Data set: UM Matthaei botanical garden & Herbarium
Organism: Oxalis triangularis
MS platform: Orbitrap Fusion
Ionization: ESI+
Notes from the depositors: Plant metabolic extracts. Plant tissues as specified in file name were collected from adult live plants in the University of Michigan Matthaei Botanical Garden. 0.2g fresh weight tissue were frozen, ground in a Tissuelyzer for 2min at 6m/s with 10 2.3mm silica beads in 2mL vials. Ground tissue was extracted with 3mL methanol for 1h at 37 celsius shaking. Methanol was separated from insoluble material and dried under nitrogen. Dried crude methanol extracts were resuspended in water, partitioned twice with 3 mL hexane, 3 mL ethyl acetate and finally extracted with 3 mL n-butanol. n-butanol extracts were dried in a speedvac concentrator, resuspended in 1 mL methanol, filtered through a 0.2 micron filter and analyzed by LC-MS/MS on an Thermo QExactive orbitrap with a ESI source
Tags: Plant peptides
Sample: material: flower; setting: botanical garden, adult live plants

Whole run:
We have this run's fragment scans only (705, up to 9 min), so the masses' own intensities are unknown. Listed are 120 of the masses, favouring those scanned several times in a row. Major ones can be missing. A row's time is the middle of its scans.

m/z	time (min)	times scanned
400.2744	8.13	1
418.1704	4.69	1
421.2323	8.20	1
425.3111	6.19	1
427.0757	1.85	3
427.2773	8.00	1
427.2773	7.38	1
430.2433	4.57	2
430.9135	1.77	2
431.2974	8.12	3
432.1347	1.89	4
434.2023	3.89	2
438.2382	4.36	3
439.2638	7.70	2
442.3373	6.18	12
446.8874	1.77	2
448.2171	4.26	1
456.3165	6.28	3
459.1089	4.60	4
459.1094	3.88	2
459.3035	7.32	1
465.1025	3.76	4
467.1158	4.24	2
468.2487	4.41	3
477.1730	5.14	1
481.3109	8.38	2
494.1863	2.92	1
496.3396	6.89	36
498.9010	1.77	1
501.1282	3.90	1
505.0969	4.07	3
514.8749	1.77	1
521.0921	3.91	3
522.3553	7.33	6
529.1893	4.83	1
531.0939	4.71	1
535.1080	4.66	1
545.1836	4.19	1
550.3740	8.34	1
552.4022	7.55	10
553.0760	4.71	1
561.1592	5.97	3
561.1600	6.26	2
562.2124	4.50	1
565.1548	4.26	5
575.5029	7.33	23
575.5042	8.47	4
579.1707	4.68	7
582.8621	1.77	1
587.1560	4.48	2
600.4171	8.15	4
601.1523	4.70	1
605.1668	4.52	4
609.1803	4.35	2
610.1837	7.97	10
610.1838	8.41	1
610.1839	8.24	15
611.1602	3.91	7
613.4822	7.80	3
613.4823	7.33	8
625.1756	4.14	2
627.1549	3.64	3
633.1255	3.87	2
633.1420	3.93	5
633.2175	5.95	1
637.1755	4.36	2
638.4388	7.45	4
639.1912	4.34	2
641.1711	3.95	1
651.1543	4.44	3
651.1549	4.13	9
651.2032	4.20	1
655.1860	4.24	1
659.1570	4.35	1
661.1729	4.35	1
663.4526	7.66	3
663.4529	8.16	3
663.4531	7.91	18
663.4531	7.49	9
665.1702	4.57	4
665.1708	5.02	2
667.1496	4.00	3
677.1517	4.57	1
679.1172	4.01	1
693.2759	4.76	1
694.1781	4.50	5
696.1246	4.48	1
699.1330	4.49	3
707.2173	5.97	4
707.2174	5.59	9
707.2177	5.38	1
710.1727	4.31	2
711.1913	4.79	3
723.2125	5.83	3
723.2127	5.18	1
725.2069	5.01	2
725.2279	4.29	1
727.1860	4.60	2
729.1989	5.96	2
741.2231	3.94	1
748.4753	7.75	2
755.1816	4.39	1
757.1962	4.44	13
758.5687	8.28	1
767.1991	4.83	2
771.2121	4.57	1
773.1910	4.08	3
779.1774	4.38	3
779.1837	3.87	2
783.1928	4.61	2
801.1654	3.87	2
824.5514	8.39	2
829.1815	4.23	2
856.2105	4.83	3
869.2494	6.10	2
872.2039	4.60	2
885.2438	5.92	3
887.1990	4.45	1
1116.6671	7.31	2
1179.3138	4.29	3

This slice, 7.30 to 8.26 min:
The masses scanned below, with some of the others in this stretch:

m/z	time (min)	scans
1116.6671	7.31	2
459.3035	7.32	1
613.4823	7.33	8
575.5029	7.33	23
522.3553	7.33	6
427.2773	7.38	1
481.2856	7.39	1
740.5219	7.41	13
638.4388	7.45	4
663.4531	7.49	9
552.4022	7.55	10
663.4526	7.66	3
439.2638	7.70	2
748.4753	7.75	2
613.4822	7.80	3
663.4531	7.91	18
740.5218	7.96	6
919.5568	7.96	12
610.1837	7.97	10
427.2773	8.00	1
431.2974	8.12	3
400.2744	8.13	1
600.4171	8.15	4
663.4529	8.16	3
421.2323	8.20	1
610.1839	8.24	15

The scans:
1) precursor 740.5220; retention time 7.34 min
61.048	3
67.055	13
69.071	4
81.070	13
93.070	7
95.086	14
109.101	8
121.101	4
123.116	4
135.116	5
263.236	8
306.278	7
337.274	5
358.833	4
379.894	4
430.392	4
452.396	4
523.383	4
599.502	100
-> phosphatidylethanolamine; PE 36:4; C41H74NO8P; [M+H]+.
Peaks: 599.502 C39H67O4+ (loss of C2H8NO4P); 337.274 C21H37O3+; 306.278 C20H36NO+; 263.236 C18H31O+; 135.116 C10H15+; 109.101 C8H13+; 95.086 C7H11+; 93.070 C7H9+; 81.070 C6H9+; 69.071 C5H9+; 67.055 C5H7+

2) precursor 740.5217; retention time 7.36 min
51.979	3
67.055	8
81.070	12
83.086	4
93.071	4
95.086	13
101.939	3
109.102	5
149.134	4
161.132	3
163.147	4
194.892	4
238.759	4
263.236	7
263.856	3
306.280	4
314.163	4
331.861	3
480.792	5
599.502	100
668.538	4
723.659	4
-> Fragments are those of a phosphatidylethanolamine. Mass fits PE 36:4, C41H74NO8P, as [M+H]+. Sum composition; the individual chains are not resolved.
Peaks: 668.538 C39H75NO5P+ (loss of C2O3); 599.502 C39H67O4+ (loss of C2H8NO4P); 306.280 C20H36NO+; 263.236 C18H31O+; 149.134 C11H17+; 109.102 C8H13+; 95.086 C7H11+; 81.070 C6H9+; 67.055 C5H7+

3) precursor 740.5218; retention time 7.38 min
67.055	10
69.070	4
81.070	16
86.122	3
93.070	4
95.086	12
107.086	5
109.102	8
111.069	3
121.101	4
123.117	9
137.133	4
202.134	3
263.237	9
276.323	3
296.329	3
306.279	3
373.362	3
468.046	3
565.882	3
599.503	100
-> Fragments are those of a phosphatidylethanolamine. Mass fits PE 36:4, C41H74NO8P, as [M+H]+. Only the total of carbons and double bonds is known.
Peaks: 599.503 C39H67O4+ (loss of C2H8NO4P); 263.237 C18H31O+; 137.133 C10H17+; 123.117 C9H15+; 121.101 C9H13+; 109.102 C8H13+; 107.086 C8H11+; 95.086 C7H11+; 93.070 C7H9+; 81.070 C6H9+; 69.070 C5H9+; 67.055 C5H7+

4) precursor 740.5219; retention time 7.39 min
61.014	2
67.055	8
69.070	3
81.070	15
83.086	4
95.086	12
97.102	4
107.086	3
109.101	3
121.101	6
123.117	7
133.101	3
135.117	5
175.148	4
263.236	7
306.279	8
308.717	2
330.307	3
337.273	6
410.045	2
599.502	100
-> Lipid: PE 36:4 (C41H74NO8P, [M+H]+).
Peaks: 599.502 C39H67O4+ (loss of C2H8NO4P); 337.273 C21H37O3+; 306.279 C20H36NO+; 263.236 C18H31O+; 135.117 C10H15+; 123.117 C9H15+; 121.101 C9H13+; 97.102 C7H13+; 95.086 C7H11+; 83.086 C6H11+; 81.070 C6H9+; 67.055 C5H7+

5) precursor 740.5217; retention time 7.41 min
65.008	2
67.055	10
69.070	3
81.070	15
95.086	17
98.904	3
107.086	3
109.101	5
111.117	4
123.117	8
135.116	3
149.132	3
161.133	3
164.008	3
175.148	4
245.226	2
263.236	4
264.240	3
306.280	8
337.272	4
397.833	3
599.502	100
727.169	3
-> PE 36:4, C41H74NO8P, [M+H]+; phosphatidylethanolamine by its class-specific fragments.
Peaks: 599.502 C39H67O4+ (loss of C2H8NO4P); 306.280 C20H36NO+; 175.148 C13H19+; 123.117 C9H15+; 109.101 C8H13+; 95.086 C7H11+; 81.070 C6H9+; 67.055 C5H7+

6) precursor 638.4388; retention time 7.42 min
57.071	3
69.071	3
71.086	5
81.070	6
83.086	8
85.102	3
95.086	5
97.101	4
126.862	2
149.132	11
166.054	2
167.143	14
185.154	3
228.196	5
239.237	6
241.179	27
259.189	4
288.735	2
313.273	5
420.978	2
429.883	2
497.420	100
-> The ion is C32H65NO9P+. Estimated probability 1.00.
Peaks: 497.420 C30H57O5+ (loss of C2H8NO4P); 313.273 C19H37O3+; 259.189 C14H27O4+; 241.179 C14H25O3+; 239.237 C16H31O+; 228.196 C13H26NO2+; 167.143 C11H19O+; 149.132 C11H17+; 97.101 C7H13+; 95.086 C7H11+; 83.086 C6H11+; 81.070 C6H9+; 71.086 C5H11+

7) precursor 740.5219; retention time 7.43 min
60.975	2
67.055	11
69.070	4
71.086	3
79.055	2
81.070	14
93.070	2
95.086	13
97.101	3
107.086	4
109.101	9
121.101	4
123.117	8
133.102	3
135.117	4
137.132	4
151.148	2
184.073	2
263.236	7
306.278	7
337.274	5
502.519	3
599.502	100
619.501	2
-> Level 3: PE 36:4 | C41H74NO8P | [M+H]+. Sum composition; the individual chains are not resolved.
Peaks: 599.502 C39H67O4+ (loss of C2H8NO4P); 337.274 C21H37O3+; 306.278 C20H36NO+; 263.236 C18H31O+; 137.132 C10H17+; 123.117 C9H15+; 121.101 C9H13+; 109.101 C8H13+; 95.086 C7H11+; 81.070 C6H9+; 69.070 C5H9+; 67.055 C5H7+

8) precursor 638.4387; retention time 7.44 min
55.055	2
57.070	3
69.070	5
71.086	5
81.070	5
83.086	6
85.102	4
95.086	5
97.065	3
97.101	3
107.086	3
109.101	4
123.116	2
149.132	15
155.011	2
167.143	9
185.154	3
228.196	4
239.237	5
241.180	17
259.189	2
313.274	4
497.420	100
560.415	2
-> The ion is C32H65NO9P+. Estimated probability 1.00. Class: Glycerophospholipids.
Peaks: 497.420 C30H57O5+ (loss of C2H8NO4P); 313.274 C19H37O3+; 241.180 C14H25O3+; 239.237 C16H31O+; 167.143 C11H19O+; 149.132 C11H17+; 95.086 C7H11+; 83.086 C6H11+; 81.070 C6H9+; 71.086 C5H11+; 69.070 C5H9+

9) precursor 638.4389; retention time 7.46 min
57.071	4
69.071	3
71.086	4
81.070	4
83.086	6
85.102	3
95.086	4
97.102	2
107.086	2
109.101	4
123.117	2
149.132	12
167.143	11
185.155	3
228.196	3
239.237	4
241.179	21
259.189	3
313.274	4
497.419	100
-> The ion is C32H65NO9P+. Estimated probability 1.00.
Peaks: 497.419 C30H57O5+ (loss of C2H8NO4P); 313.274 C19H37O3+; 241.179 C14H25O3+; 167.143 C11H19O+; 149.132 C11H17+; 109.101 C8H13+; 95.086 C7H11+; 83.086 C6H11+; 71.086 C5H11+; 57.071 C4H9+

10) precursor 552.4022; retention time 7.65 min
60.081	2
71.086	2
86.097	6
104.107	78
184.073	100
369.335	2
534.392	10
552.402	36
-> Fragments are those of a lysophosphatidylcholine. Mass fits LPC 20:0, C28H58NO7P, as [M+H]+. The spectrum gives chain length, not branching or attachment site.
Peaks: 552.402 precursor; 534.392 C28H57NO6P+ (loss of H2O); 184.073 C5H15NO4P+; 104.107 C5H14NO+; 86.097 C5H12N+

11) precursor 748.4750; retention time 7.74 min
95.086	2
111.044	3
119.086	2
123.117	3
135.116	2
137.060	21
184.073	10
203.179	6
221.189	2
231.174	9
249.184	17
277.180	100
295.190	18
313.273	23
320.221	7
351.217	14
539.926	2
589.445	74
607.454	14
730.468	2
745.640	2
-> Tentative composition C38H71NO11P+. Estimated probability 0.52.
Peaks: 607.454 C36H63O7+ (loss of C2H8NO4P); 589.445 C36H61O6+; 351.217 C20H31O5+; 320.221 C19H30NO3+; 313.273 C19H37O3+; 295.190 C17H27O4+; 277.180 C17H25O3+; 249.184 C16H25O2+; 231.174 C16H23O+; 203.179 C15H23+; 184.073 C5H15NO4P+; 137.060 C8H9O2+

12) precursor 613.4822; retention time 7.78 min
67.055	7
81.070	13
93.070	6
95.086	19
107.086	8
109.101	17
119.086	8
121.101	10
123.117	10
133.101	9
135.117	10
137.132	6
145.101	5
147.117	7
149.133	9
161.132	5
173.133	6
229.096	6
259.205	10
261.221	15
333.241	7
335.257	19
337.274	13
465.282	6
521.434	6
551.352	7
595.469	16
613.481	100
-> Likely formula C39H64O5 ([M+H]+, ion C39H65O5+). Estimated probability 0.95.
Peaks: 613.481 precursor; 521.434 C36H57O2+ (loss of C3H8O3); 337.274 C21H37O3+; 335.257 C21H35O3+; 333.241 C21H33O3+; 261.221 C18H29O+; 259.205 C18H27O+; 173.133 C13H17+; 161.132 C12H17+; 149.133 C11H17+; 147.117 C11H15+; 145.101 C11H13+; 137.132 C10H17+; 135.117 C10H15+; 133.101 C10H13+; 123.117 C9H15+; 121.101 C9H13+; 119.086 C9H11+; 109.101 C8H13+; 107.086 C8H11+; 95.086 C7H11+; 93.070 C7H9+; 81.070 C6H9+; 67.055 C5H7+

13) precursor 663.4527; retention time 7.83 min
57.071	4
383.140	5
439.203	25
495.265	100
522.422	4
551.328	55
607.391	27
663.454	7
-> [M+H]+, C42H63O4P, CC(C)(C)c1ccc(OP(=O)(Oc2ccc(C(C)(C)C)cc2C(C)(C)C)Oc2ccc(C(C)(C)C)cc2C(C)(C)C)c(C(C)(C)C)c1, Tris(2,4-di-tert-butylphenyl)phosphate [level 2] Isomers are not excluded.
Peaks: 663.454 precursor; 607.391 C38H56O4P+ (loss of C4H8); 551.328 C34H48O4P+ (loss of C8H16); 495.265 C30H40O4P+ (loss of C12H24); 439.203 C26H32O4P+; 383.140 C22H24O4P+

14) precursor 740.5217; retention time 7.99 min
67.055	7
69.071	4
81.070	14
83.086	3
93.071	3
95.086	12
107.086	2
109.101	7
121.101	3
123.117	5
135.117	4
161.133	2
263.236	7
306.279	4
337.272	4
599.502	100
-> Lipid: PE 36:4 (C41H74NO8P, [M+H]+).
Peaks: 599.502 C39H67O4+ (loss of C2H8NO4P); 337.272 C21H37O3+; 263.236 C18H31O+; 135.117 C10H15+; 123.117 C9H15+; 109.101 C8H13+; 95.086 C7H11+; 81.070 C6H9+; 67.055 C5H7+

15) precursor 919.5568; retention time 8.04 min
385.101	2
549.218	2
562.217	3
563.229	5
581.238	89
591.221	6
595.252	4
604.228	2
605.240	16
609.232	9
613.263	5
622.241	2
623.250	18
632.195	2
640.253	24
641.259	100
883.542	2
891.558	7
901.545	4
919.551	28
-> Likely formula C55H74N4O8 ([M+H]+, ion C55H75N4O8+). Estimated probability 0.82.
Peaks: 919.551 precursor; 901.545 C55H73N4O7+ (loss of H2O); 641.259 C35H37N4O8+; 640.253 C35H36N4O8+•; 623.250 C35H35N4O7+; 613.263 C34H37N4O7+; 609.232 C34H33N4O7+; 605.240 C35H33N4O6+; 581.238 C33H33N4O6+; 563.229 C33H31N4O5+
Candidates for C55H74N4O8 [M+H]+, with the chance of each: 0.12 CCC1=C(C=O)c2cc3[nH]c(cc4nc(c5c6[nH]c(cc1n2)c(C)c6C(=O)C5C(=O)OC)C(CCC(=O)OCC=C(C)CCCC(C)CCCC(C)CCCC(C)C)C4C)c(C)c3C(O)CO (in silico); 0.06 CCC1=C(C)C2=CC3=NC(=C(C)C3=C(C)O)C=C3NC(=C4C5=NC(=CC1=N2)C(C)=C5C(=O)OC4(O)C(=O)OC)C(CCC(=O)OCC=C(C)CCCC(C)CCCC(C)CCCC(C)C)C3C; 0.82 something else

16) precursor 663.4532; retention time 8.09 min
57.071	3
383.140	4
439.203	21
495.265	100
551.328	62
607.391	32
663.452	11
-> [M+H]+, C42H63O4P, CC(C)(C)c1ccc(OP(=O)(Oc2ccc(C(C)(C)C)cc2C(C)(C)C)Oc2ccc(C(C)(C)C)cc2C(C)(C)C)c(C(C)(C)C)c1, Tris(2,4-di-tert-butylphenyl)phosphate [level 2] Regioisomers cannot be ruled out by MS2.
Peaks: 663.452 precursor; 607.391 C38H56O4P+ (loss of C4H8); 551.328 C34H48O4P+ (loss of C8H16); 495.265 C30H40O4P+ (loss of C12H24); 439.203 C26H32O4P+; 383.140 C22H24O4P+

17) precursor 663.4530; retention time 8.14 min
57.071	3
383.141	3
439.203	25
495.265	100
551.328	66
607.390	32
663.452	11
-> [M+H]+, C42H63O4P, CC(C)(C)c1ccc(OP(=O)(Oc2ccc(C(C)(C)C)cc2C(C)(C)C)Oc2ccc(C(C)(C)C)cc2C(C)(C)C)c(C(C)(C)C)c1, Tris(2,4-di-tert-butylphenyl)phosphate [level 2] No standard was run, so an isomer is possible.
Peaks: 663.452 precursor; 607.390 C38H56O4P+ (loss of C4H8); 551.328 C34H48O4P+ (loss of C8H16); 495.265 C30H40O4P+ (loss of C12H24); 439.203 C26H32O4P+; 383.141 C22H24O4P+

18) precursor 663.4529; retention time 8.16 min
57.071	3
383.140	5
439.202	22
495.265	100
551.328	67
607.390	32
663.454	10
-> C42H63O4P, seen as [M+H]+. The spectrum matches Tris(2,4-di-tert-butylphenyl)phosphate, CC(C)(C)c1ccc(OP(=O)(Oc2ccc(C(C)(C)C)cc2C(C)(C)C)Oc2ccc(C(C)(C)C)cc2C(C)(C)C)c(C(C)(C)C)c1 (MSI level 2). A positional isomer or stereoisomer could give the same spectrum.
Peaks: 663.454 precursor; 607.390 C38H56O4P+ (loss of C4H8); 551.328 C34H48O4P+ (loss of C8H16); 495.265 C30H40O4P+ (loss of C12H24); 439.202 C26H32O4P+; 383.140 C22H24O4P+

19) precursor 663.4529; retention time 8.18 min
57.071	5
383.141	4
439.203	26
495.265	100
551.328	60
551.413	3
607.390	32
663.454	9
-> Neutral formula C42H63O4P ([M+H]+); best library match Tris(2,4-di-tert-butylphenyl)phosphate, SMILES CC(C)(C)c1ccc(OP(=O)(Oc2ccc(C(C)(C)C)cc2C(C)(C)C)Oc2ccc(C(C)(C)C)cc2C(C)(C)C)c(C(C)(C)C)c1. No standard was run, so an isomer is possible.
Peaks: 663.454 precursor; 607.390 C38H56O4P+ (loss of C4H8); 551.328 C34H48O4P+ (loss of C8H16); 495.265 C30H40O4P+ (loss of C12H24); 439.203 C26H32O4P+; 383.141 C22H24O4P+

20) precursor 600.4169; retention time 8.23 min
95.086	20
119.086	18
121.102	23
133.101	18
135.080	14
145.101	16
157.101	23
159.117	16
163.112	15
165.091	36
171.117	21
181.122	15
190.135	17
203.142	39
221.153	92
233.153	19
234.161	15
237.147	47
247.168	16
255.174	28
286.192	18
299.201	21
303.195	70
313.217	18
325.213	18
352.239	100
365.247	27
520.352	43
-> Low-mass fragments fit 171.117 C13H15+, 163.112 C11H15O+, 159.117 C12H15+, 157.101 C12H13+, 145.101 C11H13+, 133.101 C10H13+, 121.102 C9H13+, 119.086 C9H11+, 95.086 C7H11+.

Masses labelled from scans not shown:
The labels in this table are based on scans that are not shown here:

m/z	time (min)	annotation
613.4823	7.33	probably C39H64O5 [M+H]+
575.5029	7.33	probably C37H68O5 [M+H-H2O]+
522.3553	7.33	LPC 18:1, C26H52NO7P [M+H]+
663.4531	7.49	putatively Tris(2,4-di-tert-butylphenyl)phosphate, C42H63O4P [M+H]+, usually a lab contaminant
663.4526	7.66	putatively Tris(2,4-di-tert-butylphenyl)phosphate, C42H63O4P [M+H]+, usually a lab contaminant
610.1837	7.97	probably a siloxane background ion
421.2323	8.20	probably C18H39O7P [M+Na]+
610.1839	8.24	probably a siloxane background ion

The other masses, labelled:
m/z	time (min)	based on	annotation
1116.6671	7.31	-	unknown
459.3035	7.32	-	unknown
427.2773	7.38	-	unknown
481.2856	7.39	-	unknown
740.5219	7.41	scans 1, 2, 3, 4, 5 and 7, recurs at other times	PE 36:4, C41H74NO8P [M+H]+ (perhaps background, or a peak's tail)
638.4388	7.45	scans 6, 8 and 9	C32H65NO9P+
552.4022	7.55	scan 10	LPC 20:0, C28H58NO7P [M+H]+
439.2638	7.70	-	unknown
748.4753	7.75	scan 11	tentatively C38H71NO11P+
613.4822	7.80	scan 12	probably C39H64O5 [M+H]+
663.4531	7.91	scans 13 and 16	putatively Tris(2,4-di-tert-butylphenyl)phosphate, C42H63O4P [M+H]+, usually a lab contaminant
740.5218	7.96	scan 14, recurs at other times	PE 36:4, C41H74NO8P [M+H]+ (perhaps background, or a peak's tail)
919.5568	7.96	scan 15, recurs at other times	probably C55H74N4O8 [M+H]+ (perhaps background, or a peak's tail)
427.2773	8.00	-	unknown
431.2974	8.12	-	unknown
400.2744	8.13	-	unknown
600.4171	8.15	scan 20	unknown
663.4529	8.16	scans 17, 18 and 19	putatively Tris(2,4-di-tert-butylphenyl)phosphate, C42H63O4P [M+H]+, usually a lab contaminant